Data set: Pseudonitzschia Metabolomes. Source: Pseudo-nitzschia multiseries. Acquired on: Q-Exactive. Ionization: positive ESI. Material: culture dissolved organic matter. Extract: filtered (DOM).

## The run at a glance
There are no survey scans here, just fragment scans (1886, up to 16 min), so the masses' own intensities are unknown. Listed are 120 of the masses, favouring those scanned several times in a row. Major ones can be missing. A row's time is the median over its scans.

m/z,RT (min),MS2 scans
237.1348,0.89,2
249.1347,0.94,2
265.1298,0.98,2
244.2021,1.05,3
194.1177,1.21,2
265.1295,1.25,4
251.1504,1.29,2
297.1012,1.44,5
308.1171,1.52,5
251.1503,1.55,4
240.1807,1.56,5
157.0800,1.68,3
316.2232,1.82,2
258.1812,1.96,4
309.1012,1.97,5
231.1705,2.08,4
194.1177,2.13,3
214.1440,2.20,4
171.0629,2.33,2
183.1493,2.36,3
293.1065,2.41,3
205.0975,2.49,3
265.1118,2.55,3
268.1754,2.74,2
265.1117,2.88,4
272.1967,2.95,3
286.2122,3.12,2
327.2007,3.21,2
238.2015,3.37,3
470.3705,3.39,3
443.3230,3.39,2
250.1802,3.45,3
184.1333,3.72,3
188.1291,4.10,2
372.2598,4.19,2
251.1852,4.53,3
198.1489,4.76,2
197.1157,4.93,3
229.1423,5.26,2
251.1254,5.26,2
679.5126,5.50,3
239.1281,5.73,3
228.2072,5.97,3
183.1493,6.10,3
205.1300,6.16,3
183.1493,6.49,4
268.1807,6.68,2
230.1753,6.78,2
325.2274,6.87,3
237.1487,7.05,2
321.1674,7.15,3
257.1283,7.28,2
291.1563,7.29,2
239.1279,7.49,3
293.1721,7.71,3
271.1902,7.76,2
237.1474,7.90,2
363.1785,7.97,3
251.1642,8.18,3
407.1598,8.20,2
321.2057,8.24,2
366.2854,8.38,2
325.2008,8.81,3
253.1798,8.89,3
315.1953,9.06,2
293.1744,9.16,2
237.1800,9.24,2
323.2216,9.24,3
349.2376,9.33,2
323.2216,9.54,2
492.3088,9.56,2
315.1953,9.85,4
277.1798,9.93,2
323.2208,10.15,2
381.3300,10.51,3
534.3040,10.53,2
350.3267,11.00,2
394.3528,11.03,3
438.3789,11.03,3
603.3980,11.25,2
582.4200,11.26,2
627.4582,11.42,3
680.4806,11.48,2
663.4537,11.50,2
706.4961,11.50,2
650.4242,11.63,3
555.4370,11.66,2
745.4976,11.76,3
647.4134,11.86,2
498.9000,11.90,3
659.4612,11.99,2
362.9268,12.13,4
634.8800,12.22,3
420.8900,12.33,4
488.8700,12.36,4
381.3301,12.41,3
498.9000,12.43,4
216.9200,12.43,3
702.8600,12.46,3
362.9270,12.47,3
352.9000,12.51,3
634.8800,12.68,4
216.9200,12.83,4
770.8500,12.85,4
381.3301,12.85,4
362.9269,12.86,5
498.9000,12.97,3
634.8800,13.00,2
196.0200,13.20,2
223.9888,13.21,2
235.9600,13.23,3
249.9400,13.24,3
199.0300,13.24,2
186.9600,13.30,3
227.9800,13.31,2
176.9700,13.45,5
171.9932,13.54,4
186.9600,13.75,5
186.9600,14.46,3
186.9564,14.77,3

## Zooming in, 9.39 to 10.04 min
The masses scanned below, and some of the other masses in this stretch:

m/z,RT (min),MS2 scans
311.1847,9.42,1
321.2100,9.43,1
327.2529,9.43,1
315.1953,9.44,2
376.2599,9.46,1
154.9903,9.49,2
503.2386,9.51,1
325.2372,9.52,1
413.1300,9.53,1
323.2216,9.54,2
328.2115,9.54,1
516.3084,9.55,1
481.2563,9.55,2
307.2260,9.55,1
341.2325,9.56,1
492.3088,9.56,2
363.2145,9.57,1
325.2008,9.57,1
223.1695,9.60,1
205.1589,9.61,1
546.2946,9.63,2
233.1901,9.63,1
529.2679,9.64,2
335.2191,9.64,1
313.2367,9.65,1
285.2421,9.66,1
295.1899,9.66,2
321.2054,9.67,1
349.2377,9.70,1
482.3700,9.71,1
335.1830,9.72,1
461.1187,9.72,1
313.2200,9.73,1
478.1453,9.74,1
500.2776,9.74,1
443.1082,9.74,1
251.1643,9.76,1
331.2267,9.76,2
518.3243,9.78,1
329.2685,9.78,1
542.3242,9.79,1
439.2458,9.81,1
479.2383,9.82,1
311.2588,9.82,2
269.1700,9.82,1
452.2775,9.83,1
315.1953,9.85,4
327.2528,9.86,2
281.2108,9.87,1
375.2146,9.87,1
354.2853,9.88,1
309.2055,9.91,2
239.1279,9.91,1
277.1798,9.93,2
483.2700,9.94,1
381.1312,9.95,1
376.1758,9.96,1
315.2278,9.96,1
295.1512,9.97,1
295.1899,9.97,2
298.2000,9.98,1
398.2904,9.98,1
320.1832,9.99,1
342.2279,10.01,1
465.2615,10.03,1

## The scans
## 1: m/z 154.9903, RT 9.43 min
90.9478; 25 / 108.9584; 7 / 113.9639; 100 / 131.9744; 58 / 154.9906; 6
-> Probably not a sample metabolite as such: iron adduct ion, FeC4H7N2O+. (p = 0.92)

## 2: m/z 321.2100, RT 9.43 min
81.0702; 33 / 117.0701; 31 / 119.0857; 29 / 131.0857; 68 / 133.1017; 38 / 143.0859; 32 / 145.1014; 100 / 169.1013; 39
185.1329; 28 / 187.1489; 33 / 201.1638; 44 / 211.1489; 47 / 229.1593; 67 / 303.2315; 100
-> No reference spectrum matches. Formula: undetermined. Low-mass fragments fit 145.1014 C11H13+, 143.0859 C11H11+, 133.1017 C10H13+, 131.0857 C10H11+, 119.0857 C9H11+, 117.0701 C9H9+, 81.0702 C6H9+.

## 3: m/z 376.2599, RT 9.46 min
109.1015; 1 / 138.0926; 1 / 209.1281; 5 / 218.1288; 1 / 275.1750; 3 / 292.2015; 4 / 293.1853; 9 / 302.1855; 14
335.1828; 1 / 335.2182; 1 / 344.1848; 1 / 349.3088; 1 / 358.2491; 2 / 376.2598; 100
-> The ion is C21H34N3O3+. (p = 0.93).
Annotated peaks: 109.1015 C8H13+; 209.1281 C11H17N2O2+; 218.1288 C12H16N3O+; 275.1750 C16H23N2O2+; 292.2015 C16H26N3O2+ (loss of C5H8O); 293.1853 C16H25N2O3+ (loss of C5H9N); 358.2491 C21H32N3O2+ (loss of H2O); 376.2598 C21H34N3O3+ (precursor)

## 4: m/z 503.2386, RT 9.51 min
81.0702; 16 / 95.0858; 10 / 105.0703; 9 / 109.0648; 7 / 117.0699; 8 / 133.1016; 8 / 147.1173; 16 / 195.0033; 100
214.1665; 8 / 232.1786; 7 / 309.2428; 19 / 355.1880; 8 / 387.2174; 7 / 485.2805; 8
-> Likely the lipid LPG 16:2 (C22H41O9P, [M+Na]+). (p = 0.70).
Annotated peaks: 81.0702 C6H9+; 95.0858 C7H11+; 105.0703 C8H9+; 109.0648 C7H9O+; 117.0699 C9H9+; 133.1016 C10H13+; 147.1173 C11H15+; 195.0033 C3H9NaO6P+; 309.2428 C19H33O3+

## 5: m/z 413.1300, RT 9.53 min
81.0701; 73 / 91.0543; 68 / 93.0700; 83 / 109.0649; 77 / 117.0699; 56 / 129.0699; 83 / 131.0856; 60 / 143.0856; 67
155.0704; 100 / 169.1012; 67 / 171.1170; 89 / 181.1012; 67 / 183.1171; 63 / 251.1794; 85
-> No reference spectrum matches. Formula: undetermined. Low-mass fragments fit 171.1170 C13H15+, 169.1012 C13H13+, 155.0704 C8H11O3+, 143.0856 C11H11+, 131.0856 C10H11+, 129.0699 C10H9+, 117.0699 C9H9+, 109.0649 C7H9O+, 93.0700 C7H9+, 91.0543 C7H7+, 81.0701 C6H9+.

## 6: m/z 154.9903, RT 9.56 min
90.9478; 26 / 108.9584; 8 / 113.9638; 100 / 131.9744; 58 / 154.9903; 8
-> Probably not a sample metabolite as such: iron adduct ion, FeC4H7N2O+. (p = 0.92)

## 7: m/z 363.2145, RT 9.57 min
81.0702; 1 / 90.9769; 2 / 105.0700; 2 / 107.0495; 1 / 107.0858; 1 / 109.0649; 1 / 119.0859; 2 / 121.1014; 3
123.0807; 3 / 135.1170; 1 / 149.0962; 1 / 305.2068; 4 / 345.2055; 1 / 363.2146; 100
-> Ion C19H32NaO5+, likely [M+Na]+ of C19H32O5; structure open. Another ion of the same compound would help confirm this. (p = 0.78).
Annotated peaks: 81.0702 C6H9+; 105.0700 C8H9+; 107.0495 C7H7O+; 107.0858 C8H11+; 109.0649 C7H9O+; 119.0859 C9H11+; 121.1014 C9H13+; 123.0807 C8H11O+; 135.1170 C10H15+; 149.0962 C10H13O+; 363.2146 C19H32NaO5+ (precursor)

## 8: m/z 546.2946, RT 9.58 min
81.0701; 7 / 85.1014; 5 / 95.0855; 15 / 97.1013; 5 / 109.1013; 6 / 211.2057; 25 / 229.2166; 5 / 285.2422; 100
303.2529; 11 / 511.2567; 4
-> Tentatively the lipid SQMG 14:0 (C23H44O11S, [M+NH4]+). (p = 0.67).
Annotated peaks: 81.0701 C6H9+; 85.1014 C6H13+; 95.0855 C7H11+; 97.1013 C7H13+; 109.1013 C8H13+; 211.2057 C14H27O+; 229.2166 C14H29O2+; 285.2422 C17H33O3+; 303.2529 C17H35O4+; 511.2567 C23H43O10S+ (loss of H2O + NH3)

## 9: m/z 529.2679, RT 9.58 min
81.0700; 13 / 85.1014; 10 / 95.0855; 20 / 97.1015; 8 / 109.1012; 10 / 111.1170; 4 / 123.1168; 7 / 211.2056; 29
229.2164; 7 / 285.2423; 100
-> Comes out with scan 8, and the two masses fit one molecule, C23H44O11S, as [M+NH4]+ there and [M+H]+ here. Likely the lipid SQMG 14:0 (C23H44O11S, [M+H]+). (p = 0.83).
Annotated peaks: 81.0700 C6H9+; 85.1014 C6H13+; 95.0855 C7H11+; 97.1015 C7H13+; 109.1012 C8H13+; 111.1170 C8H15+; 123.1168 C9H15+; 211.2056 C14H27O+; 229.2164 C14H29O2+; 285.2423 C17H33O3+

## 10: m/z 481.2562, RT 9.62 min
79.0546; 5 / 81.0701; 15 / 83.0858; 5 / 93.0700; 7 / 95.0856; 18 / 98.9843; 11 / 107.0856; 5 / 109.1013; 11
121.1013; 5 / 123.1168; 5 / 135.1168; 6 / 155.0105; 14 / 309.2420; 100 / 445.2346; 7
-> Comes out with scan 4, and together they fit one molecule, C22H41O9P, as [M+Na]+ there and [M+H]+ here. Lipid LPG 16:2 (C22H41O9P, [M+H]+); chains and positions are not fixed. (p = 0.91).
Annotated peaks: 79.0546 C6H7+; 81.0701 C6H9+; 83.0858 C6H11+; 93.0700 C7H9+; 95.0856 C7H11+; 98.9843 H4O4P+; 107.0856 C8H11+; 109.1013 C8H13+; 121.1013 C9H13+; 123.1168 C9H15+; 135.1168 C10H15+; 155.0105 C3H8O5P+; 309.2420 C19H33O3+; 445.2346 C22H38O7P+ (loss of 2 H2O)

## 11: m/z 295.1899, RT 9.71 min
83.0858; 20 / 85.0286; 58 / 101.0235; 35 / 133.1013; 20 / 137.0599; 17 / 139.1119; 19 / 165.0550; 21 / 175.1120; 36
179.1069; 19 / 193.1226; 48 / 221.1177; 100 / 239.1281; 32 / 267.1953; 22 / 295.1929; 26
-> Ion C17H27O4+, likely [M+H]+ of C17H26O4; structure open. (p = 0.84).
Annotated peaks: 83.0858 C6H11+; 85.0286 C4H5O2+; 101.0235 C4H5O3+; 133.1013 C10H13+; 137.0599 C8H9O2+; 139.1119 C9H15O+; 165.0550 C9H9O3+; 175.1120 C12H15O+; 179.1069 C11H15O2+; 193.1226 C12H17O2+; 221.1177 C13H17O3+ (loss of C4H10O); 239.1281 C13H19O4+ (loss of C4H8); 267.1953 C16H27O3+ (loss of CO); 295.1929 C17H27O4+ (precursor)

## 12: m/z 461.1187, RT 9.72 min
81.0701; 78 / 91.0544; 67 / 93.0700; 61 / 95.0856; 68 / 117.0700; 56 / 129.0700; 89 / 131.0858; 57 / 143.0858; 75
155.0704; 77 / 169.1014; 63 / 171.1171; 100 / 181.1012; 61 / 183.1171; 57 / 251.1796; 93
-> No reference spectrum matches. Tentative formulas, best first: C21H26BrN4O3+ 0.17. Low-mass fragments fit 171.1171 C13H15+, 169.1014 C13H13+, 155.0704 C8H11O3+, 143.0858 C11H11+, 131.0858 C10H11+, 129.0700 C10H9+, 117.0700 C9H9+, 95.0856 C7H11+, 93.0700 C7H9+, 91.0544 C7H7+, 81.0701 C6H9+.

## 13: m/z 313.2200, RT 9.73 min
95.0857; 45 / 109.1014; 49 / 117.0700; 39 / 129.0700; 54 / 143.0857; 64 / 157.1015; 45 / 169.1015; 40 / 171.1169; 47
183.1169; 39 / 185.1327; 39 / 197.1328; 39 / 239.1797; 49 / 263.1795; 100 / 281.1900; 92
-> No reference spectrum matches. Formula: undetermined. Low-mass fragments fit 109.1014 C8H13+, 95.0857 C7H11+.

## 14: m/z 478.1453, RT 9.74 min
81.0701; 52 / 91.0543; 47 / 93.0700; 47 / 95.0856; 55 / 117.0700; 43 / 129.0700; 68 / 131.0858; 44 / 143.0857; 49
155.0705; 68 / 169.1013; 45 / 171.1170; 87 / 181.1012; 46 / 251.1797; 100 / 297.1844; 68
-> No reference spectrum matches. Tentative formulas, best first: C21H24N3O10+ 0.37. Low-mass fragments fit 171.1170 C13H15+, 169.1013 C13H13+, 155.0705 C8H11O3+, 143.0857 C11H11+, 131.0858 C10H11+, 129.0700 C10H9+, 117.0700 C9H9+, 95.0856 C7H11+, 93.0700 C7H9+, 91.0543 C7H7+, 81.0701 C6H9+.

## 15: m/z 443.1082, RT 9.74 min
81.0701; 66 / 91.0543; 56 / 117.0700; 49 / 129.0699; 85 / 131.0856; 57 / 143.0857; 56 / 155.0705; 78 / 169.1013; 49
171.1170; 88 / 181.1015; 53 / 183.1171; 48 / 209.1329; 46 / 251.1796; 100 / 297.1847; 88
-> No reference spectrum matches. Formula: undetermined. Low-mass fragments fit 171.1170 C13H15+, 169.1013 C13H13+, 155.0705 C8H11O3+, 143.0857 C11H11+, 131.0856 C10H11+, 129.0699 C10H9+, 117.0700 C9H9+, 91.0543 C7H7+, 81.0701 C6H9+.

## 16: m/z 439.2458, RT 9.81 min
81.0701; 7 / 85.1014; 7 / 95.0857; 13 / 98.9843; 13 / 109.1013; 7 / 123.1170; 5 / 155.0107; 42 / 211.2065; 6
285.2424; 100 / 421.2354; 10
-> The ion is C20H40O8P+. (p = 0.97). Likely class: Glycerophospholipids.
Annotated peaks: 81.0701 C6H9+; 85.1014 C6H13+; 95.0857 C7H11+; 98.9843 H4O4P+; 109.1013 C8H13+; 123.1170 C9H15+; 155.0107 C3H8O5P+; 211.2065 C14H27O+; 285.2424 C17H33O3+; 421.2354 C20H38O7P+ (loss of H2O)

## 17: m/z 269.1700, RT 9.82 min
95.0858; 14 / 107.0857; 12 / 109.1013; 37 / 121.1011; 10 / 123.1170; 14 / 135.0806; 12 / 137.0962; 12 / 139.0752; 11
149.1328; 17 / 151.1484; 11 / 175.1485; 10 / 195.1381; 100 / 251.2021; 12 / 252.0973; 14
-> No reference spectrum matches. Formula: undetermined. Low-mass fragments fit 151.1484 C11H19+, 149.1328 C11H17+, 137.0962 C9H13O+, 135.0806 C9H11O+, 123.1170 C9H15+, 121.1011 C9H13+, 109.1013 C8H13+, 107.0857 C8H11+, 95.0858 C7H11+.

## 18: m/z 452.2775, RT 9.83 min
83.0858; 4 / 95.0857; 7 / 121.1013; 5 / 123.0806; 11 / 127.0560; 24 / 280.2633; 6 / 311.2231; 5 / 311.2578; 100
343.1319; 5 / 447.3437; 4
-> Lipid: LPE 16:1 (C21H42NO7P, [M+H]+).
Annotated peaks: 83.0858 C6H11+; 95.0857 C7H11+; 121.1013 C9H13+; 123.0806 C8H11O+; 280.2633 C18H34NO+; 311.2231 C18H31O4+; 311.2578 C19H35O3+

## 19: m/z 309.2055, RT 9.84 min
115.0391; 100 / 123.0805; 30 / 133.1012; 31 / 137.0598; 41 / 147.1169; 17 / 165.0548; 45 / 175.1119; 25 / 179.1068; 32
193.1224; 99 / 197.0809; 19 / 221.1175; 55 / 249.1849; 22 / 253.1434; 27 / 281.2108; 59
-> The ion is C18H29O4+. (p = 1.00).
Annotated peaks: 115.0391 C5H7O3+; 123.0805 C8H11O+; 133.1012 C10H13+; 137.0598 C8H9O2+; 147.1169 C11H15+; 165.0548 C9H9O3+; 175.1119 C12H15O+; 179.1068 C11H15O2+; 193.1224 C12H17O2+; 197.0809 C10H13O4+; 221.1175 C13H17O3+ (loss of C5H12O); 249.1849 C16H25O2+ (loss of C2H4O2); 253.1434 C14H21O4+ (loss of C4H8); 281.2108 C17H29O3+ (loss of CO)

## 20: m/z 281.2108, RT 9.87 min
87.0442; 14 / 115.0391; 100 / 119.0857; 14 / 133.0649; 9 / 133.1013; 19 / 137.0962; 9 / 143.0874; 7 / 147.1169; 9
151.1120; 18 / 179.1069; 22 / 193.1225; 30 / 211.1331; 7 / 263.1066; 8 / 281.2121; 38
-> The ion is C17H29O3+. (p = 0.96).
Annotated peaks: 87.0442 C4H7O2+; 115.0391 C5H7O3+; 119.0857 C9H11+; 133.0649 C9H9O+; 133.1013 C10H13+; 137.0962 C9H13O+; 147.1169 C11H15+; 151.1120 C10H15O+; 179.1069 C11H15O2+; 193.1225 C12H17O2+ (loss of C5H12O); 211.1331 C12H19O3+ (loss of C5H10); 281.2121 C17H29O3+ (precursor)

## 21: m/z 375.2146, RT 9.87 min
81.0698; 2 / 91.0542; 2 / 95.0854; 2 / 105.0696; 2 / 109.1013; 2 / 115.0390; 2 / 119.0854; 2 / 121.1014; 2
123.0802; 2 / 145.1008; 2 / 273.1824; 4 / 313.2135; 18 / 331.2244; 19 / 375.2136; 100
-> Ion C20H32NaO5+, likely [M+Na]+ of C20H32O5; structure open. (p = 0.93).
Annotated peaks: 81.0698 C6H9+; 91.0542 C7H7+; 95.0854 C7H11+; 105.0696 C8H9+; 109.1013 C8H13+; 115.0390 C5H7O3+; 119.0854 C9H11+; 121.1014 C9H13+; 123.0802 C8H11O+; 145.1008 C11H13+; 273.1824 C16H26NaO2+; 313.2135 C19H30NaO2+ (loss of CH2O3); 331.2244 C19H32NaO3+ (loss of CO2); 375.2136 C20H32NaO5+ (precursor)
Ranked candidates for C20H32O5 [M+Na]+: Neorustmicin D, CCC1OC(=O)C(C)C(O)C(=O)CC(C)=CC(C)C(O)C(C)=CC1C: 15%; Narbonolide, CCC1OC(=O)C(C)C(=O)C(C)C(O)C(C)CC(C)C(=O)C=CC1C: 8%; Neorustmicin C, CCC1OC(=O)C(C)C(O)C(C)=CC(=O)CC(C)C(O)C(C)=CC1C: 7%; not listed: 70%

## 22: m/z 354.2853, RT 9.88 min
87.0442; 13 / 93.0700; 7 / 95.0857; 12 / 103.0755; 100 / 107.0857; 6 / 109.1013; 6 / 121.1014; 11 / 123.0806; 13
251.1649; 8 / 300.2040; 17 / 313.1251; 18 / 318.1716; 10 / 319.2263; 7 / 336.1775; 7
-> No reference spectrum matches. Formula: undetermined. Low-mass fragments fit 123.0806 C8H11O+, 121.1014 C9H13+, 109.1013 C8H13+, 107.0857 C8H11+, 103.0755 C5H11O2+, 95.0857 C7H11+, 93.0700 C7H9+, 87.0442 C4H7O2+.

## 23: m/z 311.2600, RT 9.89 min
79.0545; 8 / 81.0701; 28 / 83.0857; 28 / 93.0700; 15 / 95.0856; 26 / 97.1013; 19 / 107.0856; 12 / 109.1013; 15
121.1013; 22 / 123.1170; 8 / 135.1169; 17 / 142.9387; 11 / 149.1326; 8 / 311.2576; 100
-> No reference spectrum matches. Formula: undetermined. Low-mass fragments fit 149.1326 C11H17+, 135.1169 C10H15+, 123.1170 C9H15+, 121.1013 C9H13+, 109.1013 C8H13+, 107.0856 C8H11+, 97.1013 C7H13+, 95.0856 C7H11+, 93.0700 C7H9+, 83.0857 C6H11+, 81.0701 C6H9+, 79.0545 C6H7+.

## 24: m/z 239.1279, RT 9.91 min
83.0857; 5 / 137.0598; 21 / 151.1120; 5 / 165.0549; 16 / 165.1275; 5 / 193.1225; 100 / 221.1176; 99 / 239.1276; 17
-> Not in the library, but it fragments like a known compound (CC(C(=O)O)=C1CCC2(C)CCC(O)C(C)C2C1=O) offset by -28.0313 = -C2H4. 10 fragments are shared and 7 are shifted. Likely C13H18O4, observed as [M+H]+. The scaffold is a hypothesis.
Annotated peaks: 83.0857 C6H11+; 165.1275 C11H17O+ (loss of C2H2O3); 193.1225 C12H17O2+ (loss of CH2O2); 221.1176 C13H17O3+ (loss of H2O); 239.1276 C13H19O4+ (precursor)

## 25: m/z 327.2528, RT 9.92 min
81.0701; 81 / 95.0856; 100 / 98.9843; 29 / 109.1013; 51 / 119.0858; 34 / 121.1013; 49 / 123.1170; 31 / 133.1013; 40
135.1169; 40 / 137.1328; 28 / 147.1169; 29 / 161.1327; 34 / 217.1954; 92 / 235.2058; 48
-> Tentatively the lipid MG 16:2 (C19H34O4, [M+H]+). (p = 0.68).
Annotated peaks: 81.0701 C6H9+; 95.0856 C7H11+; 109.1013 C8H13+; 119.0858 C9H11+; 121.1013 C9H13+; 123.1170 C9H15+; 133.1013 C10H13+; 135.1169 C10H15+; 137.1328 C10H17+; 147.1169 C11H15+; 161.1327 C12H17+; 217.1954 C16H25+; 235.2058 C16H27O+ (loss of C3H8O3)

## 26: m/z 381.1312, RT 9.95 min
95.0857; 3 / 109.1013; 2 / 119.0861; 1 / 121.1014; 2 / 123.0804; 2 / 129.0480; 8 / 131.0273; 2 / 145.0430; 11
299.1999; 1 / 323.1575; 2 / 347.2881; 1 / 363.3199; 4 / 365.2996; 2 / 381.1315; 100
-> The ion is C20H22NaO6+. Another ion of the same compound would help confirm this.

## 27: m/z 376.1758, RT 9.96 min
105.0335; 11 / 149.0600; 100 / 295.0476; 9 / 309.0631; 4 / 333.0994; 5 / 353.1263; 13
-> Tentatively Triethylene glycol dibenzoate, O=C(OCCOCCOCCOC(=O)c1ccccc1)c1ccccc1 (C20H22O6, [M+NH4]+). (p = 0.51). Likely class: Benzene and substituted derivatives.
Annotated peaks: 105.0335 C7H5O+; 149.0600 C9H9O2+
Ranked candidates for C20H22O6 [M+NH4]+: Triethylene glycol dibenzoate, O=C(OCCOCCOCCOC(=O)c1ccccc1)c1ccccc1: 51%; not listed: 49%

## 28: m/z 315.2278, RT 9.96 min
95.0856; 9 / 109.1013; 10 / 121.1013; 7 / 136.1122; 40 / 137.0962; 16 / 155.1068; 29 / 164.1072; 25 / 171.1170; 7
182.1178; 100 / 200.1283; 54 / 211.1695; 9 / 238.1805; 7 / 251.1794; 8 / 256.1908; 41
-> The ion is C16H31N2O4+. (p = 1.00).
Annotated peaks: 95.0856 C7H11+; 109.1013 C8H13+; 121.1013 C9H13+; 136.1122 C9H14N+; 137.0962 C9H13O+; 155.1068 C9H15O2+; 164.1072 C10H14NO+; 171.1170 C13H15+; 182.1178 C10H16NO2+; 200.1283 C10H18NO3+; 211.1695 C13H23O2+; 238.1805 C14H24NO2+ (loss of C2H7NO2); 256.1908 C14H26NO3+ (loss of C2H5NO)

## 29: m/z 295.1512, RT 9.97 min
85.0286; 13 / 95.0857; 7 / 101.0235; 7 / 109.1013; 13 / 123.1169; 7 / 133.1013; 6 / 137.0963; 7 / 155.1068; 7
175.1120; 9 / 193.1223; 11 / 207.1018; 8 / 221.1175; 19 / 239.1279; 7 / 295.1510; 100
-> Ion formula probably C14H24NaO5+. Another ion of the same compound would help confirm this. (p = 0.73).
Annotated peaks: 85.0286 C4H5O2+; 95.0857 C7H11+; 101.0235 C4H5O3+; 109.1013 C8H13+; 123.1169 C9H15+; 133.1013 C10H13+; 137.0963 C9H13O+; 155.1068 C9H15O2+; 175.1120 C12H15O+; 193.1223 C12H17O2+; 207.1018 C12H15O3+; 221.1175 C13H17O3+; 239.1279 C13H19O4+; 295.1510 C14H24NaO5+ (precursor)

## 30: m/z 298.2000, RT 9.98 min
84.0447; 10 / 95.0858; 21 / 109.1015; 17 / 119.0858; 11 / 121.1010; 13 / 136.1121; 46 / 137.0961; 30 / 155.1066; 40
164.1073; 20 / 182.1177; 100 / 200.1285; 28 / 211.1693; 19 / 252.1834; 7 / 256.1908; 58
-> Ion formula probably C16H28NO4+. (p = 0.69).
Annotated peaks: 84.0447 C4H6NO+; 95.0858 C7H11+; 109.1015 C8H13+; 119.0858 C9H11+; 121.1010 C9H13+; 136.1121 C9H14N+; 137.0961 C9H13O+; 155.1066 C9H15O2+; 164.1073 C10H14NO+; 182.1177 C10H16NO2+; 200.1285 C10H18NO3+ (loss of C6H10O); 211.1693 C13H23O2+ (loss of C3H5NO2); 256.1908 C14H26NO3+ (loss of C2H2O)

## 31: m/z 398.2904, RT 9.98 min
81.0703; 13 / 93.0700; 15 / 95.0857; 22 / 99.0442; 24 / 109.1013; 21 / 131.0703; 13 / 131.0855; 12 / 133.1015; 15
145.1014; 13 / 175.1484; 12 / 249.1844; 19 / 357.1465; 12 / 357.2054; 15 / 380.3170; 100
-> Ion formula probably C22H40NO5+. (p = 0.69).
Annotated peaks: 81.0703 C6H9+; 93.0700 C7H9+; 95.0857 C7H11+; 99.0442 C5H7O2+; 109.1013 C8H13+; 131.0703 C6H11O3+; 131.0855 C10H11+; 133.1015 C10H13+; 145.1014 C11H13+; 175.1484 C13H19+; 249.1844 C16H25O2+

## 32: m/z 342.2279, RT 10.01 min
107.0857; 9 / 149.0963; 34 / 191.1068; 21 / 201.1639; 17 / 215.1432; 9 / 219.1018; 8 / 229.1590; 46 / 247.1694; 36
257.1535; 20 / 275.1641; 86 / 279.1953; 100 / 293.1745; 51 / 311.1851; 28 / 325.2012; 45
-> The ion is C18H32NO5+. (p = 1.00).
Annotated peaks: 107.0857 C8H11+; 149.0963 C10H13O+; 201.1639 C15H21+; 215.1432 C15H19O+; 229.1590 C16H21O+; 247.1694 C16H23O2+; 257.1535 C17H21O2+; 275.1641 C17H23O3+; 279.1953 C17H27O3+ (loss of CH5NO2); 293.1745 C17H25O4+; 311.1851 C17H27O5+ (loss of CH5N); 325.2012 C18H29O5+ (loss of NH3)

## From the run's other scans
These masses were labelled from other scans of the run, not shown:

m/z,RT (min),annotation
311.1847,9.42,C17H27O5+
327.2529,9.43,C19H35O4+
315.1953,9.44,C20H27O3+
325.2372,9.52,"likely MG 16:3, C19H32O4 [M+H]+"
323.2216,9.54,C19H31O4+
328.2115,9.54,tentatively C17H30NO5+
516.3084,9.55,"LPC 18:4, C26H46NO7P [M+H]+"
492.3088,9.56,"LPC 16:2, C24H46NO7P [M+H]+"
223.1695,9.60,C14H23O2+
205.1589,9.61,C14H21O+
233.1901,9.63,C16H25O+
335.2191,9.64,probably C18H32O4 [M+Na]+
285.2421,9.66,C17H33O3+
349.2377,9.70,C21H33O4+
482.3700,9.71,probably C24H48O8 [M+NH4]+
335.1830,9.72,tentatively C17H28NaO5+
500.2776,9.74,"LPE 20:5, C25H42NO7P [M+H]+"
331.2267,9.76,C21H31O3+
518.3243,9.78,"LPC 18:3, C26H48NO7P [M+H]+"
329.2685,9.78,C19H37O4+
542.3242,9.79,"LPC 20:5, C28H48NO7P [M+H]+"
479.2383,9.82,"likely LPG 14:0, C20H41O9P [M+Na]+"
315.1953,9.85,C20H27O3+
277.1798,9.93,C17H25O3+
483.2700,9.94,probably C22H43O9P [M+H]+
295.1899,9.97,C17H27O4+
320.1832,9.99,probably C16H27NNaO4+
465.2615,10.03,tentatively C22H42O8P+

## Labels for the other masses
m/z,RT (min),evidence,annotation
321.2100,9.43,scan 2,no label
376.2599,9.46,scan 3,C21H34N3O3+
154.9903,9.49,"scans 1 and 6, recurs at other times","probably an iron adduct ion (perhaps background, or a peak's tail)"
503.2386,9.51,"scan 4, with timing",probably [M+Na]+ of the molecule that gives 481.2563 (LPG 16:2)
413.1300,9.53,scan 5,no label
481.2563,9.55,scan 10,"LPG 16:2, C22H41O9P [M+H]+"
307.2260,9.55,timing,probably [M+H-H2O]+ of the molecule that gives 325.2372 (likely MG 16:3)
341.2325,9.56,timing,probably [M+H]+ of the molecule that gives 363.2145 (C19H32O5)
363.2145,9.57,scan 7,probably C19H32O5 [M+Na]+
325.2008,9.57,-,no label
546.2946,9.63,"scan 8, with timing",probably [M+NH4]+ of the molecule that gives 529.2679 (likely SQMG 14:0)
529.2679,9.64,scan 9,"likely SQMG 14:0, C23H44O11S [M+H]+"
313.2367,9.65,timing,probably [M+H]+ of the molecule that gives 335.2191 (C18H32O4)
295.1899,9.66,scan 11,probably C17H26O4 [M+H]+
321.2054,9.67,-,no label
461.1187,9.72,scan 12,no label
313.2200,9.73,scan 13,no label
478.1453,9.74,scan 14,no label
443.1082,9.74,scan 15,no label
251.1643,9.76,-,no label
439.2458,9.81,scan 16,C20H40O8P+
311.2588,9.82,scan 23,no label
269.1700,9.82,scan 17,no label
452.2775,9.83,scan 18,"LPE 16:1, C21H42NO7P [M+H]+"
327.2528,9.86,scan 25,"tentatively MG 16:2, C19H34O4 [M+H]+"
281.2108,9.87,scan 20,C17H29O3+
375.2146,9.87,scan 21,probably C20H32O5 [M+Na]+
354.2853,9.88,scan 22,no label
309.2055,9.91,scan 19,C18H29O4+
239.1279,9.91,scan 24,probably C13H18O4 [M+H]+
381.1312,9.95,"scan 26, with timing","probably [M+Na]+ of the molecule that gives 376.1758 (tentatively Triethylene glycol dibenzoate), usually a lab contaminant"
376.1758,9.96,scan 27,"tentatively Triethylene glycol dibenzoate, C20H22O6 [M+NH4]+, usually a lab contaminant"
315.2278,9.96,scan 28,C16H31N2O4+
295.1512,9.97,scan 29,tentatively C14H24NaO5+
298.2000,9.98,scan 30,tentatively C16H28NO4+
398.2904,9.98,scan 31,tentatively C22H40NO5+
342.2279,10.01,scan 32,C18H32NO5+

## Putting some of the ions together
- At 9.52 min, 2 masses probably come from one molecule, likely MG 16:3 (C19H32O4): 325.2372 [M+H]+ and 307.2260 [M+H-H2O]+.
- At 9.55 min, 2 masses probably come from one molecule, LPG 16:2 (C22H41O9P): 481.2563 [M+H]+ and 503.2386 [M+Na]+.
- At 9.57 min, 2 masses probably come from one molecule, C19H32O5: 363.2145 [M+Na]+ and 341.2325 [M+H]+.
- At 9.64 min, 2 masses probably come from one molecule, likely SQMG 14:0 (C23H44O11S): 529.2679 [M+H]+ and 546.2946 [M+NH4]+.
- At 9.64 min, 2 masses probably come from one molecule, C18H32O4: 335.2191 [M+Na]+ and 313.2367 [M+H]+.
- At 9.96 min, 2 masses probably come from one molecule, tentatively Triethylene glycol dibenzoate (C20H22O6), usually a lab contaminant: 376.1758 [M+NH4]+ and 381.1312 [M+Na]+.